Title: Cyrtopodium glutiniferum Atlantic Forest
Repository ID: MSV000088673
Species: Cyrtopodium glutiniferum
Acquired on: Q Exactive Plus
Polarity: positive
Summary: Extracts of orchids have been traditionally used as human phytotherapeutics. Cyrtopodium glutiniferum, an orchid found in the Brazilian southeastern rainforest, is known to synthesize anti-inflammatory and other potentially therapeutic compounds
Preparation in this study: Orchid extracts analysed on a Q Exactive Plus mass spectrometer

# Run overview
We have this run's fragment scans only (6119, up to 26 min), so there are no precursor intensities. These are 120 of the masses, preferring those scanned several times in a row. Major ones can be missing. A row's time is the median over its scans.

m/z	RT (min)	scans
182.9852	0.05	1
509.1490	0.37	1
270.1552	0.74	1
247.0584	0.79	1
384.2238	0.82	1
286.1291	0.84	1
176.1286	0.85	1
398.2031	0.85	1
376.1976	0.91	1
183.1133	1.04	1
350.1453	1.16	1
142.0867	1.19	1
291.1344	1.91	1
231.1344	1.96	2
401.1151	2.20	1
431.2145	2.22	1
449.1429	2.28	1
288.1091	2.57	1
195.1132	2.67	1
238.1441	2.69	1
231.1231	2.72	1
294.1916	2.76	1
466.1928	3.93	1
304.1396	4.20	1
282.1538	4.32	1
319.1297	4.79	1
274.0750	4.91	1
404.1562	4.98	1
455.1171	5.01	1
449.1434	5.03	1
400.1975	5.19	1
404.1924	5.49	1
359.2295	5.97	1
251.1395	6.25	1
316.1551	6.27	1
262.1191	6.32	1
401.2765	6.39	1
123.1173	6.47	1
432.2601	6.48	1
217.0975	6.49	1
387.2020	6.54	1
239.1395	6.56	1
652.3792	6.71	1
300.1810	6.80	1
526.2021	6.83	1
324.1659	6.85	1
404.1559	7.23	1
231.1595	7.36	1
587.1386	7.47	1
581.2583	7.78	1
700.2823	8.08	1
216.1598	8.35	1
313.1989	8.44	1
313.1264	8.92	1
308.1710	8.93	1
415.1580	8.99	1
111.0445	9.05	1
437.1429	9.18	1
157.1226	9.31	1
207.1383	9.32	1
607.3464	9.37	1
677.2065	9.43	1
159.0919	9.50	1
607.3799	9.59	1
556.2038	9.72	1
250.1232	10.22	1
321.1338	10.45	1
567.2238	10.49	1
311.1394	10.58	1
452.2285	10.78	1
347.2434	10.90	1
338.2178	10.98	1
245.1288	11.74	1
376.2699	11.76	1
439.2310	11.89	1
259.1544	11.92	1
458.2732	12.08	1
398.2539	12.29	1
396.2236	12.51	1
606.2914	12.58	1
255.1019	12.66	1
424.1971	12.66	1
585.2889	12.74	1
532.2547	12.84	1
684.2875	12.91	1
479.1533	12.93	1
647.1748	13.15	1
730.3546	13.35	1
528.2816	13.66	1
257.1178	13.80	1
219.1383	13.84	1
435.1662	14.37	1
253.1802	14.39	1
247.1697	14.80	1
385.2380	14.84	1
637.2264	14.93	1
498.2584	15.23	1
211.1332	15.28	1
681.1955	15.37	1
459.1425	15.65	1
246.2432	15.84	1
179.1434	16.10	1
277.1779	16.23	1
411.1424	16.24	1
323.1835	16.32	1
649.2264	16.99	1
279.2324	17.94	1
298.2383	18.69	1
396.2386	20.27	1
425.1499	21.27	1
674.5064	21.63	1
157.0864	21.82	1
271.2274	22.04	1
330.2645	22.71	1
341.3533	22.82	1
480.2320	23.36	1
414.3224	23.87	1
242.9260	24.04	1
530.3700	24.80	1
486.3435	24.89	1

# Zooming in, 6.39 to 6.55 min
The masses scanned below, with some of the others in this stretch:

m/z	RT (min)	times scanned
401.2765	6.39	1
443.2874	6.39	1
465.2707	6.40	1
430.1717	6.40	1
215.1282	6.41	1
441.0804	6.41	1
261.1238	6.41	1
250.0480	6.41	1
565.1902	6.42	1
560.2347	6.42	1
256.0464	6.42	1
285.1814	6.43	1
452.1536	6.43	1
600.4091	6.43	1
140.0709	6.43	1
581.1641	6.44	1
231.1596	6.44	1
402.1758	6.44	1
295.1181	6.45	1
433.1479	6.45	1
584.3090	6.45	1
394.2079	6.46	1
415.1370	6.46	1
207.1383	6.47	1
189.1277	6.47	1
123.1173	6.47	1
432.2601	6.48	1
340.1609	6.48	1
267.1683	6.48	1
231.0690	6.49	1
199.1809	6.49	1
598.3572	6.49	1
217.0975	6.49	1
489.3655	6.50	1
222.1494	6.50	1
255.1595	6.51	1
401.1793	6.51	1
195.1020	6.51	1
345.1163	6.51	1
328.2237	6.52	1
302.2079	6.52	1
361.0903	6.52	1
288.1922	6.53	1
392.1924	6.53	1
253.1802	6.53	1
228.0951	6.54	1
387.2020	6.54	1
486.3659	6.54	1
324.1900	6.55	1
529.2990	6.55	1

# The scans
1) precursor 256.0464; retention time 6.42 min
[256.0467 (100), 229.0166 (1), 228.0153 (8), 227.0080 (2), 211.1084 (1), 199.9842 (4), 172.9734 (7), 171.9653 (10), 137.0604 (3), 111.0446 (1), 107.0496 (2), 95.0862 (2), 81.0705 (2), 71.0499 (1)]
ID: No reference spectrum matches. Ranked ion formulas (unconfirmed): C11H14NO2S2+, score 0.82. The first would be C11H13NO2S2 as [M+H]+. Assuming C11H14NO2S2+: fragments: 228.0153 C9H10NO2S2+, 199.9842 C7H6NO2S2+, 172.9734 C6H5O2S2+, 137.0604 C8H9O2+, 111.0446 C6H7O2+, 107.0496 C7H7O+, 95.0862 C7H11+, 81.0705 C6H9+, 71.0499 C4H7O+. Losses from the precursor: C2H4 to 228.0153, C4H8 to 199.9842.

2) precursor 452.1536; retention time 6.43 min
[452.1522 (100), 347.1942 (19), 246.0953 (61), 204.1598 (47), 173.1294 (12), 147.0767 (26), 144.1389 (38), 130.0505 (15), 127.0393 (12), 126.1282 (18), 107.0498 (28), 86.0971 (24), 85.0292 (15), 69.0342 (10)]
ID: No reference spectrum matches. Ranked ion formulas (unconfirmed): C17H22N7O8+, score 0.23. Small ions: 173.1294 C8H17N2O2+, 144.1389 C8H18NO+, 130.0505 C5H8NO3+, 127.0393 C6H7O3+, 126.1282 C8H16N+, 107.0498 C7H7O+, 86.0971 C5H12N+, 85.0292 C4H5O2+, 69.0342 C4H5O+. Possible markers: 86.0971 (leucine or isoleucine immonium).

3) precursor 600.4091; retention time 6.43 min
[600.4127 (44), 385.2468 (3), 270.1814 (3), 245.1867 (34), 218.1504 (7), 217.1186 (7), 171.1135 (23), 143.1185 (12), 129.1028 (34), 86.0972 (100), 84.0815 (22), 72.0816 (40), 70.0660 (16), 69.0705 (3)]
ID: Ion C28H54N7O7+, likely [M+H]+ of C28H53N7O7; structure open.
Assigned peaks:
  70.0660 C4H8N+
  72.0816 C4H10N+
  84.0815 C5H10N+
  86.0972 C5H12N+
  129.1028 C6H13N2O+
  143.1185 C7H15N2O+
  171.1135 C8H15N2O2+
  218.1504 C9H20N3O3+
  245.1867 C12H25N2O3+
  600.4127 precursor

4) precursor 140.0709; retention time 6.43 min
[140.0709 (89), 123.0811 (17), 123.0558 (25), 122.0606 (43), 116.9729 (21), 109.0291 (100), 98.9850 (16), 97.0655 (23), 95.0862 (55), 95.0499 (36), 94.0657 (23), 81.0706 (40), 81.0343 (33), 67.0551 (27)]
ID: Composition C7H10NO2+; not identified further.
Assigned peaks:
  67.0551 C5H7+ (loss of C2H3NO2)
  81.0343 C5H5O+ (loss of C2H5NO)
  81.0706 C6H9+ (loss of CHNO2)
  94.0657 C6H8N+ (loss of CH2O2)
  95.0499 C6H7O+ (loss of CH3NO)
  97.0655 C6H9O+ (loss of HNCO)
  109.0291 C6H5O2+ (loss of CH5N)
  122.0606 C7H8NO+ (loss of H2O)
  140.0709 precursor

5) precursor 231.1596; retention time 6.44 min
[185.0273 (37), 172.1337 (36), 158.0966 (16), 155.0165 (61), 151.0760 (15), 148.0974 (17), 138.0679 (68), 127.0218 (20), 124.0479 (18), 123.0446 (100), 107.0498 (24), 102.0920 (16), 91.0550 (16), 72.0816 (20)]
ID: Ion C12H23O4+, likely [M+H]+ of C12H22O4; structure open. Much of the strong signal is not assigned to this ion.

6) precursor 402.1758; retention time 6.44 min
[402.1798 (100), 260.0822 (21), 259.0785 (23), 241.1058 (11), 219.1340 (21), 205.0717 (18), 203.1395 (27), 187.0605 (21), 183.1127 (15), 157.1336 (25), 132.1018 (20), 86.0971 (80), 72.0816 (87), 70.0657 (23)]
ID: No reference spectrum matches. No confident formula. Small ions: 86.0971 C5H12N+, 72.0816 C4H10N+, 70.0657 C4H8N+. Possible markers: 86.0971 (leucine or isoleucine immonium), 70.0657 (proline immonium).

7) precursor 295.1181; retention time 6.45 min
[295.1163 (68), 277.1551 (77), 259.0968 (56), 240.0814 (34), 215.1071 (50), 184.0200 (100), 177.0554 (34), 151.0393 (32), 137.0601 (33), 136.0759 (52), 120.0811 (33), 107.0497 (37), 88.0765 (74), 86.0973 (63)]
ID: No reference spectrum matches. No confident formula. Losses from the precursor: 2 H2O to 259.0968. Small ions: 151.0393 C8H7O3+, 120.0811 C8H10N+, 107.0497 C7H7O+, 88.0765 C4H10NO+, 86.0973 C5H12N+. Possible markers: 120.0811 (phenylalanine immonium), 86.0973 (leucine or isoleucine immonium).

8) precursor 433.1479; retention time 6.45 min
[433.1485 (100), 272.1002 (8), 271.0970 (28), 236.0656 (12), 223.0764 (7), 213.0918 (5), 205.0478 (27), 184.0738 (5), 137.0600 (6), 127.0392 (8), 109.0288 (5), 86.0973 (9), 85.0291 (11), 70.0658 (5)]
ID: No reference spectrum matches. No confident formula. Small ions: 127.0392 C6H7O3+, 109.0288 C6H5O2+, 86.0973 C5H12N+, 85.0291 C4H5O2+, 70.0658 C4H8N+. Possible markers: 70.0658 (proline immonium).

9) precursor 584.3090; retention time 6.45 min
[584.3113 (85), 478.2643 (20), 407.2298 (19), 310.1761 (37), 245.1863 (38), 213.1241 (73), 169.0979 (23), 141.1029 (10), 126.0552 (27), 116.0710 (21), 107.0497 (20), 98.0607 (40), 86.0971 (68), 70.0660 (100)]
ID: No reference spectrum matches. Ranked ion formulas (unconfirmed): C30H42N5O7+, score 0.10. Small ions: 169.0979 C8H13N2O2+, 141.1029 C7H13N2O+, 126.0552 C6H8NO2+, 116.0710 C5H10NO2+, 107.0497 C7H7O+, 98.0607 C5H8NO+, 86.0971 C5H12N+, 70.0660 C4H8N+. Possible markers: 86.0971 (leucine or isoleucine immonium), 70.0660 (proline immonium).

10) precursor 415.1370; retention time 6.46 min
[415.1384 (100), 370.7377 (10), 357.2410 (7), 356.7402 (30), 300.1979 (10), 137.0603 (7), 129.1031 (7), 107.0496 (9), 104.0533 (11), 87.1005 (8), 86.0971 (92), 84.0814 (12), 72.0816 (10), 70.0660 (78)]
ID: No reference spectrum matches. No confident formula. Small ions: 129.1031 C6H13N2O+, 107.0496 C7H7O+, 86.0971 C5H12N+, 84.0814 C5H10N+, 72.0816 C4H10N+, 70.0660 C4H8N+. Possible markers: 86.0971 (leucine or isoleucine immonium), 70.0660 (proline immonium).

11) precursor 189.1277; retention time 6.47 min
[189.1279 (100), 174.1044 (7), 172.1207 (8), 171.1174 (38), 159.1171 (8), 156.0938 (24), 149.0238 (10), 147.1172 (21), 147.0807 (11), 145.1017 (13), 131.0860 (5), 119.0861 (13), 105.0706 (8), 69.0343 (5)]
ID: Composition C13H17O+; not identified further.
Assigned peaks:
  69.0343 C4H5O+ (loss of C9H12)
  105.0706 C8H9+ (loss of C5H8O)
  119.0861 C9H11+ (loss of C4H6O)
  131.0860 C10H11+ (loss of C3H6O)
  145.1017 C11H13+ (loss of C2H4O)
  147.0807 C10H11O+ (loss of C3H6)
  147.1172 C11H15+ (loss of C2H2O)
  156.0938 C12H12+•
  159.1171 C12H15+ (loss of CH2O)
  171.1174 C13H15+ (loss of H2O)
  174.1044 C12H14O+•
  189.1279 precursor

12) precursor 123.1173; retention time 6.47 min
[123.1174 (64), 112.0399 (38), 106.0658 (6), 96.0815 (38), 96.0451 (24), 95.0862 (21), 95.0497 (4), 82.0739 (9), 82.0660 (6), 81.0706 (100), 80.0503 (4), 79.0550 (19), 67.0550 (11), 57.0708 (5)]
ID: Composition C9H15+; not identified further. Possibly formed in the source.
Assigned peaks:
  57.0708 C4H9+ (loss of C5H6)
  67.0550 C5H7+ (loss of C4H8)
  79.0550 C6H7+ (loss of C3H8)
  81.0706 C6H9+ (loss of C3H6)
  95.0862 C7H11+ (loss of C2H4)
  123.1174 precursor

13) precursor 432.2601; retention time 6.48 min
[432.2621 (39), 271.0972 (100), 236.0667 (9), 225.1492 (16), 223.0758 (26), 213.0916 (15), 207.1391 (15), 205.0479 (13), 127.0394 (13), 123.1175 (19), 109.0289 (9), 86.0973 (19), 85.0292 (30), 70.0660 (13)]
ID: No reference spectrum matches. No confident formula. Small ions: 127.0394 C6H7O3+, 123.1175 C9H15+, 109.0289 C6H5O2+, 86.0973 C5H12N+, 85.0292 C4H5O2+, 70.0660 C4H8N+. Possible markers: 86.0973 (leucine or isoleucine immonium).

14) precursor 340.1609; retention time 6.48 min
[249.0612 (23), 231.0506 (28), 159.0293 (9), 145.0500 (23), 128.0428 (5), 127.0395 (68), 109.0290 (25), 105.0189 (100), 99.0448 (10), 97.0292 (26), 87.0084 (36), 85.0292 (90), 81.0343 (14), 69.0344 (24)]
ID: Ion C13H26NO9+, likely [M+NH4]+ of C13H22O9; structure open.
Assigned peaks:
  69.0344 C4H5O+
  81.0343 C5H5O+
  85.0292 C4H5O2+
  87.0084 C3H3O3+
  97.0292 C5H5O2+
  99.0448 C5H7O2+
  105.0189 C3H5O4+
  109.0290 C6H5O2+
  127.0395 C6H7O3+
  145.0500 C6H9O4+ (loss of C7H17NO5)
  159.0293 C6H7O5+
Candidates for C13H22O9 [M+NH4]+, with the chance of each:
  CCCCOC1OC(COC(=O)CC(=O)O)C(O)C(O)C1O (in silico) 11%
  CC(C)COC1OC(COC(=O)CC(=O)O)C(O)C(O)C1O (in silico) 3%
  none of these 86%

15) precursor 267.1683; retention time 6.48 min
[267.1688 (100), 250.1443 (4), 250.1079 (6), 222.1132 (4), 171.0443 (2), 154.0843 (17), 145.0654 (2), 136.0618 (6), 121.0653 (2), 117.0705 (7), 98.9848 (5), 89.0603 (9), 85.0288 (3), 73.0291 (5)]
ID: Composition C12H24N2NaO3+; not identified further. This ion alone may not settle the call.
Assigned peaks:
  73.0291 C3H5O2+ (loss of C9H19N2NaO)
  85.0288 C4H5O2+ (loss of C8H19N2NaO)
  117.0705 C9H9+
  121.0653 C8H9O+
  145.0654 C10H9O+
  154.0843 C6H13NNaO2+ (loss of C6H11NO)
  267.1688 precursor

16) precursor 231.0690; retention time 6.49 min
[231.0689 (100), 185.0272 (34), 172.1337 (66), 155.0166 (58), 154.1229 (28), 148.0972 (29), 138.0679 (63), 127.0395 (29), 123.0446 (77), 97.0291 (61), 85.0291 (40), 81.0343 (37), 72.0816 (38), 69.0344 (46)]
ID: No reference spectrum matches. No confident formula. Losses from the precursor: C2H6O to 185.0272. Small ions: 127.0395 C6H7O3+, 123.0446 C7H7O2+, 97.0291 C5H5O2+, 85.0291 C4H5O2+, 81.0343 C5H5O+.

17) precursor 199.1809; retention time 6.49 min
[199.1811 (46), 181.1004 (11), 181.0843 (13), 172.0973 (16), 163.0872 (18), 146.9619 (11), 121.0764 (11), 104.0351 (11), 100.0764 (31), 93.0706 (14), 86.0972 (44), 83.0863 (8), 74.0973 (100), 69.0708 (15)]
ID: Ion C11H23N2O+, likely [M+H]+ of C11H22N2O; structure open. Class: Organic carbonic acids and derivatives.
Assigned peaks:
  69.0708 C5H9+ (loss of C6H14N2O)
  74.0973 C4H12N+ (loss of C7H11NO)
  83.0863 C6H11+ (loss of C5H12N2O)
  86.0972 C5H12N+ (loss of C6H11NO)
  93.0706 C7H9+
  100.0764 C5H10NO+ (loss of C6H13N)
  199.1811 precursor
Candidates for C11H22N2O [M+H]+, with the chance of each:
  3-cyclohexyl-1,1-diethylurea, CCN(CC)C(=O)NC1CCCCC1 15%
  3-(cyclopentylmethyl)-1,1-diethylurea, CCN(CC)C(=O)NCC1CCCC1 5%
  none of these 80%

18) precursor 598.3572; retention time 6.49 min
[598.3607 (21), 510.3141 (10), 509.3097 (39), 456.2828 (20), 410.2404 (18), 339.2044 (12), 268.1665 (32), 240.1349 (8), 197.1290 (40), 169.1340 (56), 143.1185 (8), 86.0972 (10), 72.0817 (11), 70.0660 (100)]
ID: Ion C27H48N7O8+, likely [M+H]+ of C27H47N7O8; structure open. Class: Polypeptides.
Assigned peaks:
  70.0660 C4H8N+
  72.0817 C4H10N+
  86.0972 C5H12N+
  143.1185 C7H15N2O+
  169.1340 C9H17N2O+
  197.1290 C10H17N2O2+
  240.1349 C11H18N3O3+
  268.1665 C13H22N3O3+
  339.2044 C16H27N4O4+
  456.2828 C21H38N5O6+ (loss of C6H10N2O2)
  509.3097 C24H41N6O6+ (loss of C3H7NO2)
  598.3607 precursor

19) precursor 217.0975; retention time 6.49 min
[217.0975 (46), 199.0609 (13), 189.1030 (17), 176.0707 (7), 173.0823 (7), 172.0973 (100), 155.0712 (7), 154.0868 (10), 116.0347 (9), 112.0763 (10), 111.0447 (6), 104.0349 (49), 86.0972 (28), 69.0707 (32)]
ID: Ion C12H13N2O2+, likely [M+H]+ of C12H12N2O2; structure open.

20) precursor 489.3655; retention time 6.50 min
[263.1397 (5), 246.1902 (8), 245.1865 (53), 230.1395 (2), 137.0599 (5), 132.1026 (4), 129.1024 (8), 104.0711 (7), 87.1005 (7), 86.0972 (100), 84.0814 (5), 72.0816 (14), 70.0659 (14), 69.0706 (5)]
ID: Composition C24H49N4O6+; not identified further. Class: Carboxylic acids and derivatives.
Assigned peaks:
  69.0706 C5H9+
  70.0659 C4H8N+
  72.0816 C4H10N+
  84.0814 C5H10N+
  86.0972 C5H12N+
  104.0711 C4H10NO2+
  129.1024 C6H13N2O+
  132.1026 C6H14NO2+
  137.0599 C8H9O2+
  245.1865 C12H25N2O3+
  263.1397 C14H19N2O3+

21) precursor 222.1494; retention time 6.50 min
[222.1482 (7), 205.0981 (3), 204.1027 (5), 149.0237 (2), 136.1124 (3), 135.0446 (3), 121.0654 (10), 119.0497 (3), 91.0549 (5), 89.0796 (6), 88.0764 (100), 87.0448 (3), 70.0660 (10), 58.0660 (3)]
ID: Composition C13H20NO2+; not identified further.
Assigned peaks:
  70.0660 C4H8N+ (loss of C9H12O2)
  88.0764 C4H10NO+ (loss of C9H10O)
  91.0549 C7H7+ (loss of C6H13NO2)
  121.0654 C8H9O+ (loss of C5H11NO)
  222.1482 precursor

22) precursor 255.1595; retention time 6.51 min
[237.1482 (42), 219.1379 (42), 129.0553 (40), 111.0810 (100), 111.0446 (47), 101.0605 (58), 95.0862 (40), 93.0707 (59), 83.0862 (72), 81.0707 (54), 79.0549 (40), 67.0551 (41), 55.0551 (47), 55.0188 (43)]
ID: Composition C14H23O4+; not identified further.
Assigned peaks:
  55.0188 C3H3O+
  55.0551 C4H7+
  67.0551 C5H7+ (loss of C9H16O4)
  79.0549 C6H7+ (loss of C8H16O4)
  81.0707 C6H9+ (loss of C8H14O4)
  83.0862 C6H11+ (loss of C8H12O4)
  93.0707 C7H9+ (loss of C7H14O4)
  95.0862 C7H11+ (loss of C7H12O4)
  101.0605 C5H9O2+ (loss of C9H14O2)
  111.0446 C6H7O2+ (loss of C8H16O2)
  111.0810 C7H11O+ (loss of C7H12O3)
  129.0553 C6H9O3+ (loss of C8H14O)

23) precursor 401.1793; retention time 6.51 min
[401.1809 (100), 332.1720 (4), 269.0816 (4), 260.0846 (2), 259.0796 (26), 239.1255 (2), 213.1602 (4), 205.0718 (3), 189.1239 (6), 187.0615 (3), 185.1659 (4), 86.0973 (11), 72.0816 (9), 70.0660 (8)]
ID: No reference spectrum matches. No confident formula. Small ions: 86.0973 C5H12N+, 72.0816 C4H10N+, 70.0660 C4H8N+. Possible markers: 86.0973 (leucine or isoleucine immonium), 70.0660 (proline immonium).

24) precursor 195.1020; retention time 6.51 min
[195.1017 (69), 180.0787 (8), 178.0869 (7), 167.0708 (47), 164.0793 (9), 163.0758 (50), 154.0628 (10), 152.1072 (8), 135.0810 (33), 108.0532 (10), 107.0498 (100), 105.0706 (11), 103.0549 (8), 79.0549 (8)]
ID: Ion C11H15O3+, likely [M+H]+ of C11H14O3; structure open.
Assigned peaks:
  79.0549 C6H7+ (loss of C5H8O3)
  103.0549 C8H7+ (loss of C3H8O3)
  105.0706 C8H9+ (loss of C3H6O3)
  107.0498 C7H7O+ (loss of C4H8O2)
  135.0810 C9H11O+ (loss of C2H4O2)
  163.0758 C10H11O2+ (loss of CH4O)
  167.0708 C9H11O3+ (loss of C2H4)
  195.1017 precursor
Candidates for C11H14O3 [M+H]+, with the chance of each:
  2,6-Dimethoxy-4-(1-propenyl)phenol, CC=Cc1cc(OC)c(O)c(OC)c1 18%
  none of these 82%

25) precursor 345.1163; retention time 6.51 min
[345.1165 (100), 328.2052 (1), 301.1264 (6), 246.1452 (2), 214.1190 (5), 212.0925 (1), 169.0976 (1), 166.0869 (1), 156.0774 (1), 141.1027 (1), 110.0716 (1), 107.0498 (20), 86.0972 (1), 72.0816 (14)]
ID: Comes out with scan 14, and together they fit one molecule, C13H22O9, as [M+NH4]+ there and [M+Na]+ here. So this ion is probably C13H22NaO9+.
Assigned peaks:
  107.0498 C7H7O+
  345.1165 precursor

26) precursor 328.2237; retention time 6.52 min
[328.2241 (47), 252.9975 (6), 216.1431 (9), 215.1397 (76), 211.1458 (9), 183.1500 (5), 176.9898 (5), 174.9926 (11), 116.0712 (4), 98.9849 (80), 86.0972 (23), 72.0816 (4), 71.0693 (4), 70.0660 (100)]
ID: Ion C16H30N3O4+, likely [M+H]+ of C16H29N3O4; structure open.
Assigned peaks:
  70.0660 C4H8N+
  72.0816 C4H10N+
  86.0972 C5H12N+
  183.1500 C10H19N2O+ (loss of C6H11NO3)
  211.1458 C11H19N2O2+ (loss of C5H11NO2)
  215.1397 C10H19N2O3+ (loss of C6H11NO)
  328.2241 precursor
Candidates for C16H29N3O4 [M+H]+, with the chance of each:
  Ile-Pro-Val, CCC(C)C(N)C(=O)N1CCCC1C(=O)NC(C(=O)O)C(C)C 28%
  Leu-Pro-Val, CC(C)CC(N)C(=O)N1CCCC1C(=O)NC(C(=O)O)C(C)C 10%
  CCC(C)C(NC(=O)C1CCCN1C(=O)C(N)C(C)C)C(=O)O 3%
  none of these 59%

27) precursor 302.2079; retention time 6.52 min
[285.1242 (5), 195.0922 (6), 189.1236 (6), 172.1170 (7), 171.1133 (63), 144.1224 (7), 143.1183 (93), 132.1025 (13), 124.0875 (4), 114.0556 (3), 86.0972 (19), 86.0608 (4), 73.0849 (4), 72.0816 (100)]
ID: Ion C14H28N3O4+, likely [M+H]+ of C14H27N3O4; structure open.
Assigned peaks:
  72.0816 C4H10N+
  86.0972 C5H12N+
  132.1025 C6H14NO2+ (loss of C8H14N2O2)
  143.1183 C7H15N2O+ (loss of C7H13NO3)
  171.1133 C8H15N2O2+ (loss of C6H13NO2)
  189.1236 C8H17N2O3+ (loss of C6H11NO)
Candidates for C14H27N3O4 [M+H]+, with the chance of each:
  Ala-Val-Ile, CCC(C)C(NC(=O)C(NC(=O)C(C)N)C(C)C)C(=O)O 10%
  Ala-Val-Leu, CC(C)CC(NC(=O)C(NC(=O)C(C)N)C(C)C)C(=O)O 10%
  none of these 80%

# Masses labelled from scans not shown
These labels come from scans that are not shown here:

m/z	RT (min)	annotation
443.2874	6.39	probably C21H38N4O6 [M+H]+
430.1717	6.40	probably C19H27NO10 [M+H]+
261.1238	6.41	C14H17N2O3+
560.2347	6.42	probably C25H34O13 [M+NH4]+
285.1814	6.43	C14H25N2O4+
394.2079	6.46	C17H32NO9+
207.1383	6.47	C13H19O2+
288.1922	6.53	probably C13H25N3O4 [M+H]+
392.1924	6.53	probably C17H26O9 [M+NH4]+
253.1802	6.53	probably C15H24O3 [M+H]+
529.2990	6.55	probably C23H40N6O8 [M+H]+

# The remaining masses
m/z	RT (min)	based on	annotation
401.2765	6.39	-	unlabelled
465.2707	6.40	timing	probably [M+Na]+ of the molecule that gives 443.2874 (C21H38N4O6)
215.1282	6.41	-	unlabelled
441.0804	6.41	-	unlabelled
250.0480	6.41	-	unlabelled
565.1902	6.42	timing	probably [M+Na]+ of the molecule that gives 560.2347 (C25H34O13)
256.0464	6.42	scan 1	unlabelled
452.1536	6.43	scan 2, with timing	probably [M+Na]+ of the molecule that gives 430.1717 (C19H27NO10)
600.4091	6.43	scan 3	probably C28H53N7O7 [M+H]+
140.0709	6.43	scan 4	C7H10NO2+
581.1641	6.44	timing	probably [M+K]+ of the molecule that gives 560.2347 (C25H34O13)
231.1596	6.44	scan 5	probably C12H22O4 [M+H]+ (the spectrum may be mixed)
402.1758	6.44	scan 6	unlabelled
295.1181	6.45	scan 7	unlabelled
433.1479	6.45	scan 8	unlabelled
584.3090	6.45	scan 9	unlabelled
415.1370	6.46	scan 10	unlabelled
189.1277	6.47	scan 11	C13H17O+
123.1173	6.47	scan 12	probably C9H15+
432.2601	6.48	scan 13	unlabelled
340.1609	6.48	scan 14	probably C13H22O9 [M+NH4]+
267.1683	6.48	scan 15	probably C12H24N2NaO3+
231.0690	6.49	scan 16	unlabelled
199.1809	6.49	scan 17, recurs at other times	probably C11H22N2O [M+H]+ (perhaps background, or a peak's tail)
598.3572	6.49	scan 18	probably C27H47N7O8 [M+H]+
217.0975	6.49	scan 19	probably C12H12N2O2 [M+H]+
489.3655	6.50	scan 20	C24H49N4O6+
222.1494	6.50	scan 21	C13H20NO2+
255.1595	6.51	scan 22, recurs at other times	C14H23O4+ (perhaps background, or a peak's tail)
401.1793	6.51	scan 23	unlabelled
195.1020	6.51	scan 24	probably C11H14O3 [M+H]+
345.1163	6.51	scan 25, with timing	probably [M+Na]+ of the molecule that gives 340.1609 (C13H22O9)
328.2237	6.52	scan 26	probably C16H29N3O4 [M+H]+
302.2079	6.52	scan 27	probably C14H27N3O4 [M+H]+
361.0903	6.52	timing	probably [M+K]+ of the molecule that gives 340.1609 (C13H22O9)
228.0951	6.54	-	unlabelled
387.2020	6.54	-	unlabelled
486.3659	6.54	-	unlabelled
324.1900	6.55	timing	probably [M+Na]+ of the molecule that gives 302.2079 (C14H27N3O4)

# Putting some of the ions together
- At 6.39 min, 2 masses probably come from one molecule, C21H38N4O6: 443.2874 [M+H]+ and 465.2707 [M+Na]+.
- At 6.40 min, 2 masses probably come from one molecule, C19H27NO10: 430.1717 [M+H]+ and 452.1536 [M+Na]+.
- At 6.42 min, 3 masses probably come from one molecule, C25H34O13: 560.2347 [M+NH4]+, 565.1902 [M+Na]+ and 581.1641 [M+K]+.
- At 6.48 min, 3 masses probably come from one molecule, C13H22O9: 340.1609 [M+NH4]+, 345.1163 [M+Na]+ and 361.0903 [M+K]+.
- At 6.52 min, 2 masses probably come from one molecule, C14H27N3O4: 302.2079 [M+H]+ and 324.1900 [M+Na]+.